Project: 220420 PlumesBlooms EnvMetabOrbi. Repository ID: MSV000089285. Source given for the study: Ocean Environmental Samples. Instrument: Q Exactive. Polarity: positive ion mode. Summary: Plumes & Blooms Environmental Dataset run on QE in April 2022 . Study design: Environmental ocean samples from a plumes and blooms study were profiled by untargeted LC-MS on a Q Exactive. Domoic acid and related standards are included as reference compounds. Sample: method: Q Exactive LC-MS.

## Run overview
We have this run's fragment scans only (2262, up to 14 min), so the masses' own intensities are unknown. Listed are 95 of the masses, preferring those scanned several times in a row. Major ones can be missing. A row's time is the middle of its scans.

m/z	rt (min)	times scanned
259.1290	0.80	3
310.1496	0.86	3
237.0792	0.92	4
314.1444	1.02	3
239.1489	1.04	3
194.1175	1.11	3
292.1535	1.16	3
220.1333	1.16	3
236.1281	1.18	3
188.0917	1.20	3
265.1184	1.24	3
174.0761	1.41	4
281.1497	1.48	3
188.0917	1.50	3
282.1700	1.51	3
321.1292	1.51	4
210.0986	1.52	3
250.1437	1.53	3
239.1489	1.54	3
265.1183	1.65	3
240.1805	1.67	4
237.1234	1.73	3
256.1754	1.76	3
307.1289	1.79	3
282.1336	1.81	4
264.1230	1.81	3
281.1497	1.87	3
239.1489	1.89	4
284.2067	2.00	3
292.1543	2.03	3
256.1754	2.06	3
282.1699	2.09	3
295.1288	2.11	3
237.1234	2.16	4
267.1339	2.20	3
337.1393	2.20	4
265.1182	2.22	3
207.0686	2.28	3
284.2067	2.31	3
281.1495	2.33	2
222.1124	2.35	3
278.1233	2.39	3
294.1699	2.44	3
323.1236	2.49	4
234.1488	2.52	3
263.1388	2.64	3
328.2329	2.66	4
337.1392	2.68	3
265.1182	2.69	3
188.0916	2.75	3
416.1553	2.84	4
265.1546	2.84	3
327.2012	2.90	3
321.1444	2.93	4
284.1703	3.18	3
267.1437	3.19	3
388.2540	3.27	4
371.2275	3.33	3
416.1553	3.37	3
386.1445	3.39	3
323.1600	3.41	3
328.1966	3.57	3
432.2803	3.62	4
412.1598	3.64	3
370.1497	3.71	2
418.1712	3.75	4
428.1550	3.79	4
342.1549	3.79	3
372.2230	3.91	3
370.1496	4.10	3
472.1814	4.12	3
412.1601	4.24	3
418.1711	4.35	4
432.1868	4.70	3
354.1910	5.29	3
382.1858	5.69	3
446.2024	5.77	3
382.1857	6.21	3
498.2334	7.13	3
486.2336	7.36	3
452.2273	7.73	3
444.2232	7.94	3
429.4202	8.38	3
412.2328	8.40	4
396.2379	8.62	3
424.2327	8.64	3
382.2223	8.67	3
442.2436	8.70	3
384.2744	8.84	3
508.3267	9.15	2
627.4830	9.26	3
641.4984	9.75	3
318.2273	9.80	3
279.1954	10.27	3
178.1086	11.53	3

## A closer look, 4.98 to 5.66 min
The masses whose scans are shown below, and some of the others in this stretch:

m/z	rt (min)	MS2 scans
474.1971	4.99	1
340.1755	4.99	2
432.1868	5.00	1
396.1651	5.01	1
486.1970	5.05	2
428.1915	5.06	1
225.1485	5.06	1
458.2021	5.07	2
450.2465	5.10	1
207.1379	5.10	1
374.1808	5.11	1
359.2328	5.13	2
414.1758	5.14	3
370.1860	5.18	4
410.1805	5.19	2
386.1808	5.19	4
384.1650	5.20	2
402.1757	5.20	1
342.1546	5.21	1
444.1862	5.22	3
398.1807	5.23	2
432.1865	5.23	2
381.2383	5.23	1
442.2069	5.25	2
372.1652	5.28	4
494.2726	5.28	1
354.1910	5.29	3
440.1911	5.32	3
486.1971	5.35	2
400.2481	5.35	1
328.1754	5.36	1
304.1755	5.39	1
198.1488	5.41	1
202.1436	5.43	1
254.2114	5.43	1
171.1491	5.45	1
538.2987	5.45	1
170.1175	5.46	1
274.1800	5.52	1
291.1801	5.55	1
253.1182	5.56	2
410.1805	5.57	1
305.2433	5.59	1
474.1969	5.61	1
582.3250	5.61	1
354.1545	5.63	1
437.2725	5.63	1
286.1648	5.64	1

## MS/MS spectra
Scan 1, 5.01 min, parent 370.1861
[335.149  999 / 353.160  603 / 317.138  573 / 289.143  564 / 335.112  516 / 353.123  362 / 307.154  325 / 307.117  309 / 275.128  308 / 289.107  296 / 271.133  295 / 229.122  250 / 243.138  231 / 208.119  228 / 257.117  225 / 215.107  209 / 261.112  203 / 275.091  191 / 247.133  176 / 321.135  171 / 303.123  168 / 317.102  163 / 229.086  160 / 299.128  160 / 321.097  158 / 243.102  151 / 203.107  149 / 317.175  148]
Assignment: Ion C18H28NO7+, likely [M+NH4]+ of C18H24O7; structure open. (p = 0.98).
Assigned peaks: 203.107: C13H15O2+ (C5H13NO5 lost); 229.122: C15H17O2+; 243.102: C15H15O3+; 243.138: C16H19O2+; 247.133: C15H19O3+ (C3H9NO4 lost); 257.117: C16H17O3+; 261.112: C15H17O4+; 271.133: C17H19O3+; 275.091: C15H15O5+; 275.128: C16H19O4+; 289.107: C16H17O5+; 289.143: C17H21O4+; 299.128: C18H19O4+; 303.123: C17H19O5+; 307.117: C16H19O6+; 307.154: C17H23O5+ (CH5NO2 lost); 317.138: C18H21O5+ (2 H2O + NH3 lost); 335.149: C18H23O6+ (H2O + NH3 lost); 353.160: C18H25O7+ (NH3 lost)

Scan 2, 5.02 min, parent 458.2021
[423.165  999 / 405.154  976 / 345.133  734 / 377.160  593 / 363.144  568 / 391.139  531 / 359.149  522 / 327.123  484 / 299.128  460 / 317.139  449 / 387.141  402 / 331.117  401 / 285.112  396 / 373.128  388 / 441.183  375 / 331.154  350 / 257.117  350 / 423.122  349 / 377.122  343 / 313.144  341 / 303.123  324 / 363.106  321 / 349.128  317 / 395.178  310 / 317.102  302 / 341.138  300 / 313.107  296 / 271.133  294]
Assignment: Ion formula C21H32NO10+; adduct and structure open. (p = 0.99).
Assigned peaks: 299.128: C18H19O4+; 313.107: C18H17O5+; 313.144: C19H21O4+; 317.139: C18H21O5+; 327.123: C19H19O5+; 331.117: C18H19O6+; 331.154: C19H23O5+; 341.138: C20H21O5+; 345.133: C19H21O6+; 349.128: C18H21O7+; 359.149: C20H23O6+; 363.144: C19H23O7+; 373.128: C20H21O7+; 377.160: C20H25O7+; 391.139: C20H23O8+; 405.154: C21H25O8+ (2 H2O + NH3 lost); 423.165: C21H27O9+ (H2O + NH3 lost)

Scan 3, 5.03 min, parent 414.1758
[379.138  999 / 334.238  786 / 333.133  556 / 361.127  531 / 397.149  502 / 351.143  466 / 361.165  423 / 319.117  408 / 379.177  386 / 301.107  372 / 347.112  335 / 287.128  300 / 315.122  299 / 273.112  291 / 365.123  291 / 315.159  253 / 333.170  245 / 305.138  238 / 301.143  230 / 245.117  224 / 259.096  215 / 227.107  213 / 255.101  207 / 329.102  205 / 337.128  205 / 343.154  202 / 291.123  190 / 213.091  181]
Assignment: Ion C19H28NO9+, likely [M+NH4]+ of C19H24O9; structure open. (p = 1.00).
Assigned peaks: 213.091: C14H13O2+; 227.107: C15H15O2+; 245.117: C15H17O3+ (C4H11NO6 lost); 255.101: C16H15O3+; 273.112: C16H17O4+; 287.128: C17H19O4+; 291.123: C16H19O5+ (C3H9NO4 lost); 301.107: C17H17O5+; 301.143: C18H21O4+; 305.138: C17H21O5+ (C2H7NO4 lost); 315.122: C18H19O5+; 319.117: C17H19O6+; 329.102: C18H17O6+; 333.133: C18H21O6+; 337.128: C17H21O7+ (C2H7NO2 lost); 347.112: C18H19O7+; 351.143: C18H23O7+ (CH5NO2 lost); 361.127: C19H21O7+ (2 H2O + NH3 lost); 365.123: C18H21O8+; 379.138: C19H23O8+ (H2O + NH3 lost); 397.149: C19H25O9+ (NH3 lost)

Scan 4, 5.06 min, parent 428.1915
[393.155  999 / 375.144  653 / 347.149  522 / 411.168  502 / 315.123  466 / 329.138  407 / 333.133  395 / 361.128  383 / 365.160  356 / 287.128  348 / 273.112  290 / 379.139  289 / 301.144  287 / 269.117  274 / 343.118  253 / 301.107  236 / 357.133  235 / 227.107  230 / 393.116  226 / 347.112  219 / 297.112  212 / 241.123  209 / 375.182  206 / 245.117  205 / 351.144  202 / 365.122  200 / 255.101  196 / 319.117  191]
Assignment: Ion C20H30NO9+, likely [M+NH4]+ of C20H26O9; structure open. (p = 0.98).
Assigned peaks: 227.107: C15H15O2+; 245.117: C15H17O3+ (C5H13NO6 lost); 269.117: C17H17O3+; 287.128: C17H19O4+; 297.112: C18H17O4+; 301.107: C17H17O5+; 301.144: C18H21O4+; 315.123: C18H19O5+; 319.117: C17H19O6+; 329.138: C19H21O5+; 333.133: C18H21O6+; 343.118: C19H19O6+; 347.112: C18H19O7+; 347.149: C19H23O6+; 351.144: C18H23O7+ (C2H7NO2 lost); 357.133: C20H21O6+; 361.128: C19H21O7+; 365.122: C18H21O8+; 365.160: C19H25O7+ (CH5NO2 lost); 375.144: C20H23O7+ (2 H2O + NH3 lost); 379.139: C19H23O8+; 393.155: C20H25O8+ (H2O + NH3 lost)

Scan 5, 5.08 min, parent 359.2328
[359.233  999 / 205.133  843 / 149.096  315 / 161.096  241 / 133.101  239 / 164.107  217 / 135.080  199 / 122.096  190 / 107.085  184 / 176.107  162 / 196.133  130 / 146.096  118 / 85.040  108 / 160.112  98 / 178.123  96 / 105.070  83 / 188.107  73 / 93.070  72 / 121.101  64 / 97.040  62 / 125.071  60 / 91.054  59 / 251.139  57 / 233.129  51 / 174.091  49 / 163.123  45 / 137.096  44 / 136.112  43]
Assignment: Ion formula C21H31N2O3+; adduct and structure open. (p = 0.93).
Assigned peaks: 85.040: C3H5N2O+; 91.054: C7H7+; 93.070: C7H9+; 97.040: C4H5N2O+; 105.070: C8H9+; 107.085: C8H11+; 121.101: C9H13+; 122.096: C8H12N+; 125.071: C6H9N2O+; 133.101: C10H13+; 135.080: C9H11O+; 136.112: C9H14N+; 137.096: C9H13O+; 146.096: C10H12N+; 149.096: C10H13O+; 160.112: C11H14N+ (C10H17NO3 lost); 161.096: C11H13O+ (C10H18N2O2 lost); 163.123: C10H15N2+ (C11H16O3 lost); 164.107: C10H14NO+ (C11H17NO2 lost); 174.091: C11H12NO+ (C10H19NO2 lost); 176.107: C11H14NO+ (C10H17NO2 lost); 178.123: C11H16NO+ (C10H15NO2 lost); 188.107: C12H14NO+ (C9H17NO2 lost); 196.133: C11H18NO2+ (C10H13NO lost); 205.133: C12H17N2O+ (C9H14O2 lost); 233.129: C13H17N2O2+ (C8H14O lost); 251.139: C13H19N2O3+ (C8H12 lost); 359.233: C21H31N2O3+ (precursor)

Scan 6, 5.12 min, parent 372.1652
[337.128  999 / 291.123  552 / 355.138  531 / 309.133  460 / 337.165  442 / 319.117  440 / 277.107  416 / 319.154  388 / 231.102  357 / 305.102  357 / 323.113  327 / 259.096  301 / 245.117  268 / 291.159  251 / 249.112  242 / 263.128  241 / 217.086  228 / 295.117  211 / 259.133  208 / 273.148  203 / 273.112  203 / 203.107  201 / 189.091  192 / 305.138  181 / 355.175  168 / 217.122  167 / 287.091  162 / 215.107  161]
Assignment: Ion C17H26NO8+, likely [M+NH4]+ of C17H22O8; structure open. (p = 0.94).
Assigned peaks: 189.091: C12H13O2+ (C5H13NO6 lost); 203.107: C13H15O2+ (C4H11NO6 lost); 215.107: C14H15O2+; 217.122: C14H17O2+ (C3H9NO6 lost); 231.102: C14H15O3+; 245.117: C15H17O3+; 249.112: C14H17O4+ (C3H9NO4 lost); 259.096: C15H15O4+; 259.133: C16H19O3+; 263.128: C15H19O4+ (C2H7NO4 lost); 273.112: C16H17O4+; 277.107: C15H17O5+; 287.091: C16H15O5+; 291.123: C16H19O5+; 295.117: C15H19O6+ (C2H7NO2 lost); 305.102: C16H17O6+; 309.133: C16H21O6+ (CH5NO2 lost); 319.117: C17H19O6+ (2 H2O + NH3 lost); 323.113: C16H19O7+; 337.128: C17H21O7+ (H2O + NH3 lost); 355.138: C17H23O8+ (NH3 lost)

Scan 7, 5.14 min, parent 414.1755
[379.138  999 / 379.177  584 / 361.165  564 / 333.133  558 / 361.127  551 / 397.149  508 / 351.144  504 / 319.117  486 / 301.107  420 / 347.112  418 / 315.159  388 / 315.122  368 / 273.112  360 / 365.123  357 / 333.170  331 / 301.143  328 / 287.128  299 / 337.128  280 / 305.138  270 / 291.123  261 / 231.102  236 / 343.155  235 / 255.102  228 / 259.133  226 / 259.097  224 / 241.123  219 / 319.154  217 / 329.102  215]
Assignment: Ion C19H28NO9+, likely [M+NH4]+ of C19H24O9; structure open. (p = 0.99).
Assigned peaks: 231.102: C14H15O3+ (C5H13NO6 lost); 241.123: C16H17O2+; 255.102: C16H15O3+; 259.133: C16H19O3+ (C3H9NO6 lost); 273.112: C16H17O4+; 287.128: C17H19O4+; 291.123: C16H19O5+ (C3H9NO4 lost); 301.107: C17H17O5+; 301.143: C18H21O4+; 305.138: C17H21O5+ (C2H7NO4 lost); 315.122: C18H19O5+; 319.117: C17H19O6+; 319.154: C18H23O5+ (CH5NO4 lost); 329.102: C18H17O6+; 333.133: C18H21O6+; 337.128: C17H21O7+ (C2H7NO2 lost); 347.112: C18H19O7+; 351.144: C18H23O7+ (CH5NO2 lost); 365.123: C18H21O8+; 379.138: C19H23O8+ (H2O + NH3 lost); 397.149: C19H25O9+ (NH3 lost)

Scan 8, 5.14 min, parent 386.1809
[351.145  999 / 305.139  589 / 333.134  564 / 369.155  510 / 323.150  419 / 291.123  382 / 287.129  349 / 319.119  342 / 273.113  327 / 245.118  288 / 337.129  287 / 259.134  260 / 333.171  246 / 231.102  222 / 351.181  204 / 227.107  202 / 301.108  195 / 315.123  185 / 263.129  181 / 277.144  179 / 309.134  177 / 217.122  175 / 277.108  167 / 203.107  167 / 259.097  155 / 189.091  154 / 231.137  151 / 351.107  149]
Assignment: Ion C18H28NO8+, likely [M+NH4]+ of C18H24O8; structure open. (p = 0.99).
Assigned peaks: 189.091: C12H13O2+ (C6H15NO6 lost); 203.107: C13H15O2+ (C5H13NO6 lost); 217.122: C14H17O2+ (C4H11NO6 lost); 227.107: C15H15O2+; 231.137: C15H19O2+ (C3H9NO6 lost); 245.118: C15H17O3+; 259.097: C15H15O4+; 259.134: C16H19O3+; 263.129: C15H19O4+ (C3H9NO4 lost); 273.113: C16H17O4+; 277.144: C16H21O4+ (C2H7NO4 lost); 287.129: C17H19O4+; 291.123: C16H19O5+; 301.108: C17H17O5+; 305.139: C17H21O5+; 309.134: C16H21O6+ (C2H7NO2 lost); 315.123: C18H19O5+; 319.119: C17H19O6+; 323.150: C17H23O6+ (CH5NO2 lost); 333.134: C18H21O6+ (2 H2O + NH3 lost); 351.145: C18H23O7+ (H2O + NH3 lost); 369.155: C18H25O8+ (NH3 lost)

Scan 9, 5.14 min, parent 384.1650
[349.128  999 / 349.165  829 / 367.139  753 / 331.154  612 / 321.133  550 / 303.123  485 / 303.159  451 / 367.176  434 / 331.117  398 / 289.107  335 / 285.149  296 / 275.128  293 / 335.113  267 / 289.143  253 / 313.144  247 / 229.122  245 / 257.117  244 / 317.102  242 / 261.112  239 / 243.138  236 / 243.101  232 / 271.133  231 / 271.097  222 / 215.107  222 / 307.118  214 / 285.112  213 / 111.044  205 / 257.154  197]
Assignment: Ion C18H26NO8+, likely [M+NH4]+ of C18H22O8; structure open. (p = 0.98).
Assigned peaks: 111.044: C6H7O2+; 215.107: C14H15O2+ (C4H11NO6 lost); 229.122: C15H17O2+ (C3H9NO6 lost); 243.101: C15H15O3+; 243.138: C16H19O2+ (C2H7NO6 lost); 257.117: C16H17O3+; 257.154: C17H21O2+ (CH5NO6 lost); 261.112: C15H17O4+ (C3H9NO4 lost); 271.097: C16H15O4+; 271.133: C17H19O3+; 275.128: C16H19O4+ (C2H7NO4 lost); 285.112: C17H17O4+; 289.107: C16H17O5+; 289.143: C17H21O4+ (CH5NO4 lost); 303.123: C17H19O5+; 307.118: C16H19O6+ (C2H7NO2 lost); 317.102: C17H17O6+; 321.133: C17H21O6+ (CH5NO2 lost); 331.117: C18H19O6+ (2 H2O + NH3 lost); 335.113: C17H19O7+; 349.128: C18H21O7+ (H2O + NH3 lost); 367.139: C18H23O8+ (NH3 lost)

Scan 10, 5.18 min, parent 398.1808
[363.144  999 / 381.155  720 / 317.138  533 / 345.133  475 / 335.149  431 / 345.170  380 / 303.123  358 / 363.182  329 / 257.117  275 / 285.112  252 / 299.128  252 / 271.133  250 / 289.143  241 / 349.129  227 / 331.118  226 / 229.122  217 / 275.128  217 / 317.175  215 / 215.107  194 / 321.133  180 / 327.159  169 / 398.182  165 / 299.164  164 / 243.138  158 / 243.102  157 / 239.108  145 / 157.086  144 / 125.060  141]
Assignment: Ion C19H28NO8+, likely [M+NH4]+ of C19H24O8; structure open. (p = 0.96).
Assigned peaks: 125.060: C7H9O2+; 157.086: C8H13O3+; 215.107: C14H15O2+ (C5H13NO6 lost); 229.122: C15H17O2+ (C4H11NO6 lost); 243.138: C16H19O2+ (C3H9NO6 lost); 257.117: C16H17O3+; 271.133: C17H19O3+; 275.128: C16H19O4+ (C3H9NO4 lost); 285.112: C17H17O4+; 289.143: C17H21O4+ (C2H7NO4 lost); 299.128: C18H19O4+; 303.123: C17H19O5+; 317.138: C18H21O5+; 321.133: C17H21O6+ (C2H7NO2 lost); 331.118: C18H19O6+; 335.149: C18H23O6+ (CH5NO2 lost); 345.133: C19H21O6+ (2 H2O + NH3 lost); 349.129: C18H21O7+; 363.144: C19H23O7+ (H2O + NH3 lost); 381.155: C19H25O8+ (NH3 lost); 398.182: C19H28NO8+ (precursor)

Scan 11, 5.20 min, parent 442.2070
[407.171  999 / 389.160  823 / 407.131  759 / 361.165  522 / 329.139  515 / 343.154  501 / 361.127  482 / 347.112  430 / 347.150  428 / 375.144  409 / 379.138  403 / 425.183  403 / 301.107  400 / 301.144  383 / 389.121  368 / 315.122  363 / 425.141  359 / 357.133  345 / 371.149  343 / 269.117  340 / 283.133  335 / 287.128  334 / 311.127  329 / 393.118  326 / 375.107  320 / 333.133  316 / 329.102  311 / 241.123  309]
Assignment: Ion C21H32NO9+, likely [M+NH4]+ of C21H28O9; structure open. (p = 0.99).
Assigned peaks: 241.123: C16H17O2+; 283.133: C18H19O3+; 301.144: C18H21O4+; 311.127: C19H19O4+; 315.122: C18H19O5+; 329.102: C18H17O6+; 329.139: C19H21O5+; 333.133: C18H21O6+; 343.154: C20H23O5+; 347.112: C18H19O7+; 347.150: C19H23O6+; 357.133: C20H21O6+; 361.127: C19H21O7+; 361.165: C20H25O6+; 371.149: C21H23O6+; 375.144: C20H23O7+; 379.138: C19H23O8+; 389.160: C21H25O7+ (2 H2O + NH3 lost); 407.171: C21H27O8+ (H2O + NH3 lost)

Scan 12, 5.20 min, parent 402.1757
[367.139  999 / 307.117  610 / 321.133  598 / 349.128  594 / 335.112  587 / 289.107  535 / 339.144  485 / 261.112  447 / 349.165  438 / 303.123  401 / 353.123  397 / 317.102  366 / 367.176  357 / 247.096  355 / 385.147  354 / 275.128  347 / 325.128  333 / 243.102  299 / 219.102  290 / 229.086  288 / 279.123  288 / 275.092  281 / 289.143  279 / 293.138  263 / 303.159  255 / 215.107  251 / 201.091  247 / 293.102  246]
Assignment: Ion C18H28NO9+, likely [M+NH4]+ of C18H24O9; structure open. (p = 0.99).
Assigned peaks: 201.091: C13H13O2+; 215.107: C14H15O2+; 219.102: C13H15O3+ (C5H13NO6 lost); 243.102: C15H15O3+; 261.112: C15H17O4+; 275.092: C15H15O5+; 275.128: C16H19O4+; 279.123: C15H19O5+ (C3H9NO4 lost); 289.107: C16H17O5+; 289.143: C17H21O4+; 293.102: C15H17O6+; 293.138: C16H21O5+ (C2H7NO4 lost); 303.123: C17H19O5+; 307.117: C16H19O6+; 317.102: C17H17O6+; 321.133: C17H21O6+; 325.128: C16H21O7+ (C2H7NO2 lost); 335.112: C17H19O7+; 339.144: C17H23O7+ (CH5NO2 lost); 349.128: C18H21O7+ (2 H2O + NH3 lost); 353.123: C17H21O8+; 367.139: C18H23O8+ (H2O + NH3 lost)

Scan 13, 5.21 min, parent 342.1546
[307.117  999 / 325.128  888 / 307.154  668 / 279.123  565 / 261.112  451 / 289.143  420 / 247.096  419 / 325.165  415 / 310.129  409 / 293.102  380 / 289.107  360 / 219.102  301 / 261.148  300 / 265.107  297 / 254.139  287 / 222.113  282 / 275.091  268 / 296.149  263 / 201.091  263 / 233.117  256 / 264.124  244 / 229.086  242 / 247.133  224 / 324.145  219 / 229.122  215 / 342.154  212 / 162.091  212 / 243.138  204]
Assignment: Ion formula C16H24NO7+; adduct and structure open. (p = 1.00).
Assigned peaks: 162.091: C10H12NO+ (C6H12O6 lost); 201.091: C13H13O2+; 219.102: C13H15O3+ (C3H9NO4 lost); 222.113: C12H16NO3+ (C4H8O4 lost); 229.086: C14H13O3+; 229.122: C15H17O2+; 233.117: C14H17O3+ (C2H7NO4 lost); 247.096: C14H15O4+; 247.133: C15H19O3+ (CH5NO4 lost); 254.139: C13H20NO4+ (C3H4O3 lost); 261.112: C15H17O4+; 264.124: C14H18NO4+ (C2H6O3 lost); 265.107: C14H17O5+ (C2H7NO2 lost); 275.091: C15H15O5+; 279.123: C15H19O5+ (CH5NO2 lost); 289.107: C16H17O5+ (2 H2O + NH3 lost); 293.102: C15H17O6+; 296.149: C15H22NO5+ (CH2O2 lost); 307.117: C16H19O6+ (H2O + NH3 lost); 310.129: C15H20NO6+ (CH4O lost); 325.128: C16H21O7+ (NH3 lost); 342.154: C16H24NO7+ (precursor)

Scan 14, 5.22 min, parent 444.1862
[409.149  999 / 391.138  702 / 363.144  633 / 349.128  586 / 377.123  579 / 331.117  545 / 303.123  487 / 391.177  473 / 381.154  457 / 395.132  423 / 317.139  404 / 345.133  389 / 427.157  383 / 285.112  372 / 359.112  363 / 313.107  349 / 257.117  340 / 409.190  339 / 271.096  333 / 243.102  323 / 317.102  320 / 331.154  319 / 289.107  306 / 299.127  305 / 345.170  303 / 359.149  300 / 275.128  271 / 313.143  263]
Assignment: Ion C20H30NO10+, likely [M+NH4]+ of C20H26O10; structure open. (p = 0.98).
Assigned peaks: 243.102: C15H15O3+; 275.128: C16H19O4+ (C4H11NO6 lost); 285.112: C17H17O4+; 299.127: C18H19O4+; 303.123: C17H19O5+; 313.107: C18H17O5+; 313.143: C19H21O4+; 317.102: C17H17O6+; 317.139: C18H21O5+; 331.117: C18H19O6+; 331.154: C19H23O5+; 345.133: C19H21O6+; 349.128: C18H21O7+; 363.144: C19H23O7+; 377.123: C19H21O8+; 381.154: C19H25O8+ (CH5NO2 lost); 391.138: C20H23O8+ (2 H2O + NH3 lost); 409.149: C20H25O9+ (H2O + NH3 lost)

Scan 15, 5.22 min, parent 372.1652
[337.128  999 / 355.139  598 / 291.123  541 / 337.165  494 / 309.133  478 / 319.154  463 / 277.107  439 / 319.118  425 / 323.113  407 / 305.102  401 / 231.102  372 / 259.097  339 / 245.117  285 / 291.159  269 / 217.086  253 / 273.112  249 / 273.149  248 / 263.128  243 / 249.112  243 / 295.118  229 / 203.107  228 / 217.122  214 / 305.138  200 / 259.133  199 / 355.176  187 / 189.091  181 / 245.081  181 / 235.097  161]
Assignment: Ion C17H26NO8+, likely [M+NH4]+ of C17H22O8; structure open. (p = 0.99).
Assigned peaks: 189.091: C12H13O2+ (C5H13NO6 lost); 203.107: C13H15O2+ (C4H11NO6 lost); 217.122: C14H17O2+ (C3H9NO6 lost); 231.102: C14H15O3+; 235.097: C13H15O4+ (C4H11NO4 lost); 245.081: C14H13O4+; 245.117: C15H17O3+; 249.112: C14H17O4+ (C3H9NO4 lost); 259.097: C15H15O4+; 259.133: C16H19O3+; 263.128: C15H19O4+ (C2H7NO4 lost); 273.112: C16H17O4+; 277.107: C15H17O5+; 291.123: C16H19O5+; 295.118: C15H19O6+ (C2H7NO2 lost); 305.102: C16H17O6+; 309.133: C16H21O6+ (CH5NO2 lost); 319.118: C17H19O6+ (2 H2O + NH3 lost); 323.113: C16H19O7+; 337.128: C17H21O7+ (H2O + NH3 lost); 355.139: C17H23O8+ (NH3 lost)

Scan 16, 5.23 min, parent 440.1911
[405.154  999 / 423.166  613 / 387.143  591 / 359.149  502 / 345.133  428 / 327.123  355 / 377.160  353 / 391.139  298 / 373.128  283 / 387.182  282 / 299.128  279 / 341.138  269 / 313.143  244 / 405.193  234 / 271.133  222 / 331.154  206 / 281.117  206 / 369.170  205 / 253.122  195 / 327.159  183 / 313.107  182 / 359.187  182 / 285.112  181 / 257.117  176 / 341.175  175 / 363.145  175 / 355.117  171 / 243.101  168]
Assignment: Ion C21H30NO9+, likely [M+NH4]+ of C21H26O9; structure open. (p = 0.97).
Assigned peaks: 243.101: C15H15O3+ (C6H15NO6 lost); 257.117: C16H17O3+ (C5H13NO6 lost); 271.133: C17H19O3+ (C4H11NO6 lost); 281.117: C18H17O3+; 299.128: C18H19O4+; 313.107: C18H17O5+; 313.143: C19H21O4+; 327.123: C19H19O5+; 327.159: C20H23O4+; 331.154: C19H23O5+ (C2H7NO4 lost); 341.138: C20H21O5+; 345.133: C19H21O6+; 355.117: C20H19O6+; 359.149: C20H23O6+; 373.128: C20H21O7+; 377.160: C20H25O7+ (CH5NO2 lost); 387.143: C21H23O7+ (2 H2O + NH3 lost); 391.139: C20H23O8+; 405.154: C21H25O8+ (H2O + NH3 lost); 423.166: C21H27O9+ (NH3 lost)

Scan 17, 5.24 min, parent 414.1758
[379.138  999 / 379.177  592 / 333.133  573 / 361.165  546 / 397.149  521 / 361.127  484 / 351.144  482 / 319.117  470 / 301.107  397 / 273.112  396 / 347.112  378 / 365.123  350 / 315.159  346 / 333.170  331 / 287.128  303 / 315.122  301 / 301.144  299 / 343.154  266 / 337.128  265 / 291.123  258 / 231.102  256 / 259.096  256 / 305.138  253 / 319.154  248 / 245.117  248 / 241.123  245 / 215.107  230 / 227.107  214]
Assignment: Ion C19H28NO9+, likely [M+NH4]+ of C19H24O9; structure open. (p = 0.99).
Assigned peaks: 215.107: C14H15O2+ (C5H13NO7 lost); 227.107: C15H15O2+; 231.102: C14H15O3+ (C5H13NO6 lost); 241.123: C16H17O2+; 245.117: C15H17O3+ (C4H11NO6 lost); 273.112: C16H17O4+; 287.128: C17H19O4+; 291.123: C16H19O5+ (C3H9NO4 lost); 301.107: C17H17O5+; 301.144: C18H21O4+; 305.138: C17H21O5+ (C2H7NO4 lost); 315.122: C18H19O5+; 319.117: C17H19O6+; 319.154: C18H23O5+ (CH5NO4 lost); 333.133: C18H21O6+; 337.128: C17H21O7+ (C2H7NO2 lost); 347.112: C18H19O7+; 351.144: C18H23O7+ (CH5NO2 lost); 365.123: C18H21O8+; 379.138: C19H23O8+ (H2O + NH3 lost); 397.149: C19H25O9+ (NH3 lost)

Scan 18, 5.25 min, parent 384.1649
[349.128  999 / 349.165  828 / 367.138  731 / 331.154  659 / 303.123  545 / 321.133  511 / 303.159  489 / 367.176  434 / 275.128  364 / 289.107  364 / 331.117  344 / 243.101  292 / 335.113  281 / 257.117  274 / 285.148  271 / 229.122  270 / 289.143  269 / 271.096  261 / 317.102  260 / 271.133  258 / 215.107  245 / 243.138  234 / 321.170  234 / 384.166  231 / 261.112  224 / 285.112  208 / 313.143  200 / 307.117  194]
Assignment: Ion C18H26NO8+, likely [M+NH4]+ of C18H22O8; structure open. (p = 0.98).
Assigned peaks: 215.107: C14H15O2+ (C4H11NO6 lost); 229.122: C15H17O2+ (C3H9NO6 lost); 243.101: C15H15O3+; 243.138: C16H19O2+ (C2H7NO6 lost); 257.117: C16H17O3+; 261.112: C15H17O4+ (C3H9NO4 lost); 271.096: C16H15O4+; 271.133: C17H19O3+; 275.128: C16H19O4+ (C2H7NO4 lost); 285.112: C17H17O4+; 289.107: C16H17O5+; 289.143: C17H21O4+ (CH5NO4 lost); 303.123: C17H19O5+; 307.117: C16H19O6+ (C2H7NO2 lost); 317.102: C17H17O6+; 321.133: C17H21O6+ (CH5NO2 lost); 331.117: C18H19O6+ (2 H2O + NH3 lost); 335.113: C17H19O7+; 349.128: C18H21O7+ (H2O + NH3 lost); 367.138: C18H23O8+ (NH3 lost); 384.166: C18H26NO8+ (precursor)

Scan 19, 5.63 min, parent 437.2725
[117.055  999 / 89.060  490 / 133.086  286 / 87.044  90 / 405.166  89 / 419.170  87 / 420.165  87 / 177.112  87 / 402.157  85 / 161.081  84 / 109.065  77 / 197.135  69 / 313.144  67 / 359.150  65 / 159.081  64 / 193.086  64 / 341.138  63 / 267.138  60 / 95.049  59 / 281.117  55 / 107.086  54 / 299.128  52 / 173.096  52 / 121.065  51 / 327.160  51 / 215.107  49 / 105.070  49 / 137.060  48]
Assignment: Small ions: 161.081 C7H13O4+, 133.086 C6H13O3+, 121.065 C8H9O+, 117.055 C5H9O3+, 109.065 C7H9O+, 107.086 C8H11+, 95.049 C6H7O+, 89.060 C4H9O2+, 87.044 C4H7O2+.

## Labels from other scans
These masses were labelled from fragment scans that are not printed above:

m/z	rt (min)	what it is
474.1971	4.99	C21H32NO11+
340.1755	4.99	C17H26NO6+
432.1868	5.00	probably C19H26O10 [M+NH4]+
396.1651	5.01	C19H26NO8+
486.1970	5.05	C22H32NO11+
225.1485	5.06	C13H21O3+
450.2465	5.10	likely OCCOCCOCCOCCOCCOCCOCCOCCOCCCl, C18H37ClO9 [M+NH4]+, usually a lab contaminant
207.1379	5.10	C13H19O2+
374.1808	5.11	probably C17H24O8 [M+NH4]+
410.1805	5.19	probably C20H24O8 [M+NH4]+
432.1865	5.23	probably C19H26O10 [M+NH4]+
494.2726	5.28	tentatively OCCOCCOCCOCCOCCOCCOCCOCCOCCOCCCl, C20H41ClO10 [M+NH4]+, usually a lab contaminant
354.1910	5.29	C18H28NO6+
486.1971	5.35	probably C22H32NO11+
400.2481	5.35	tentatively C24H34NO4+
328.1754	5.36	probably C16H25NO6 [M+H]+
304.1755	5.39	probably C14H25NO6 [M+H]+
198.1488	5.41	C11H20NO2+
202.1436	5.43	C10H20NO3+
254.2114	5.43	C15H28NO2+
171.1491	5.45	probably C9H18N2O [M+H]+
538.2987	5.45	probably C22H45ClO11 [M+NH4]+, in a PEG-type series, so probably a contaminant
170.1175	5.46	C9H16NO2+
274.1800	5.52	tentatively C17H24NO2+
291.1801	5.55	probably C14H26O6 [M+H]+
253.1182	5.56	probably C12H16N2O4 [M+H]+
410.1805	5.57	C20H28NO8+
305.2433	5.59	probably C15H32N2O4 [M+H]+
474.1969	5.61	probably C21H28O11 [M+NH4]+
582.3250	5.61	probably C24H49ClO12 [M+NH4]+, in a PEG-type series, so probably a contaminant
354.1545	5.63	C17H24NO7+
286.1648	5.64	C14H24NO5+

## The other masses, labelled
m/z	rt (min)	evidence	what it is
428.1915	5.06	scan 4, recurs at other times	probably C20H26O9 [M+NH4]+ (perhaps background, or a peak's tail)
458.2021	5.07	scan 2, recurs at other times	C21H32NO10+ (perhaps background, or a peak's tail)
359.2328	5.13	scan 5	C21H31N2O3+
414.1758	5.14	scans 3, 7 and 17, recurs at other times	probably C19H24O9 [M+NH4]+ (perhaps background, or a peak's tail)
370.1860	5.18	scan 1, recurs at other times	probably C18H24O7 [M+NH4]+ (perhaps background, or a peak's tail)
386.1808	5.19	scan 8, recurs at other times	probably C18H24O8 [M+NH4]+ (perhaps background, or a peak's tail)
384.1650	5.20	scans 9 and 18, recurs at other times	probably C18H22O8 [M+NH4]+ (perhaps background, or a peak's tail)
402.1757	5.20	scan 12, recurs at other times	probably C18H24O9 [M+NH4]+ (perhaps background, or a peak's tail)
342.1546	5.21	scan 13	C16H24NO7+
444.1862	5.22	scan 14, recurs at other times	probably C20H26O10 [M+NH4]+ (perhaps background, or a peak's tail)
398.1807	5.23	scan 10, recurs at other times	probably C19H24O8 [M+NH4]+ (perhaps background, or a peak's tail)
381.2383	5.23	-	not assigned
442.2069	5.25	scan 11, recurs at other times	probably C21H28O9 [M+NH4]+ (perhaps background, or a peak's tail)
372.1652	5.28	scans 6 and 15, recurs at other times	probably C17H22O8 [M+NH4]+ (perhaps background, or a peak's tail)
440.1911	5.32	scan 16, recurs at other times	probably C21H26O9 [M+NH4]+ (perhaps background, or a peak's tail)
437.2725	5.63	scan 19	not assigned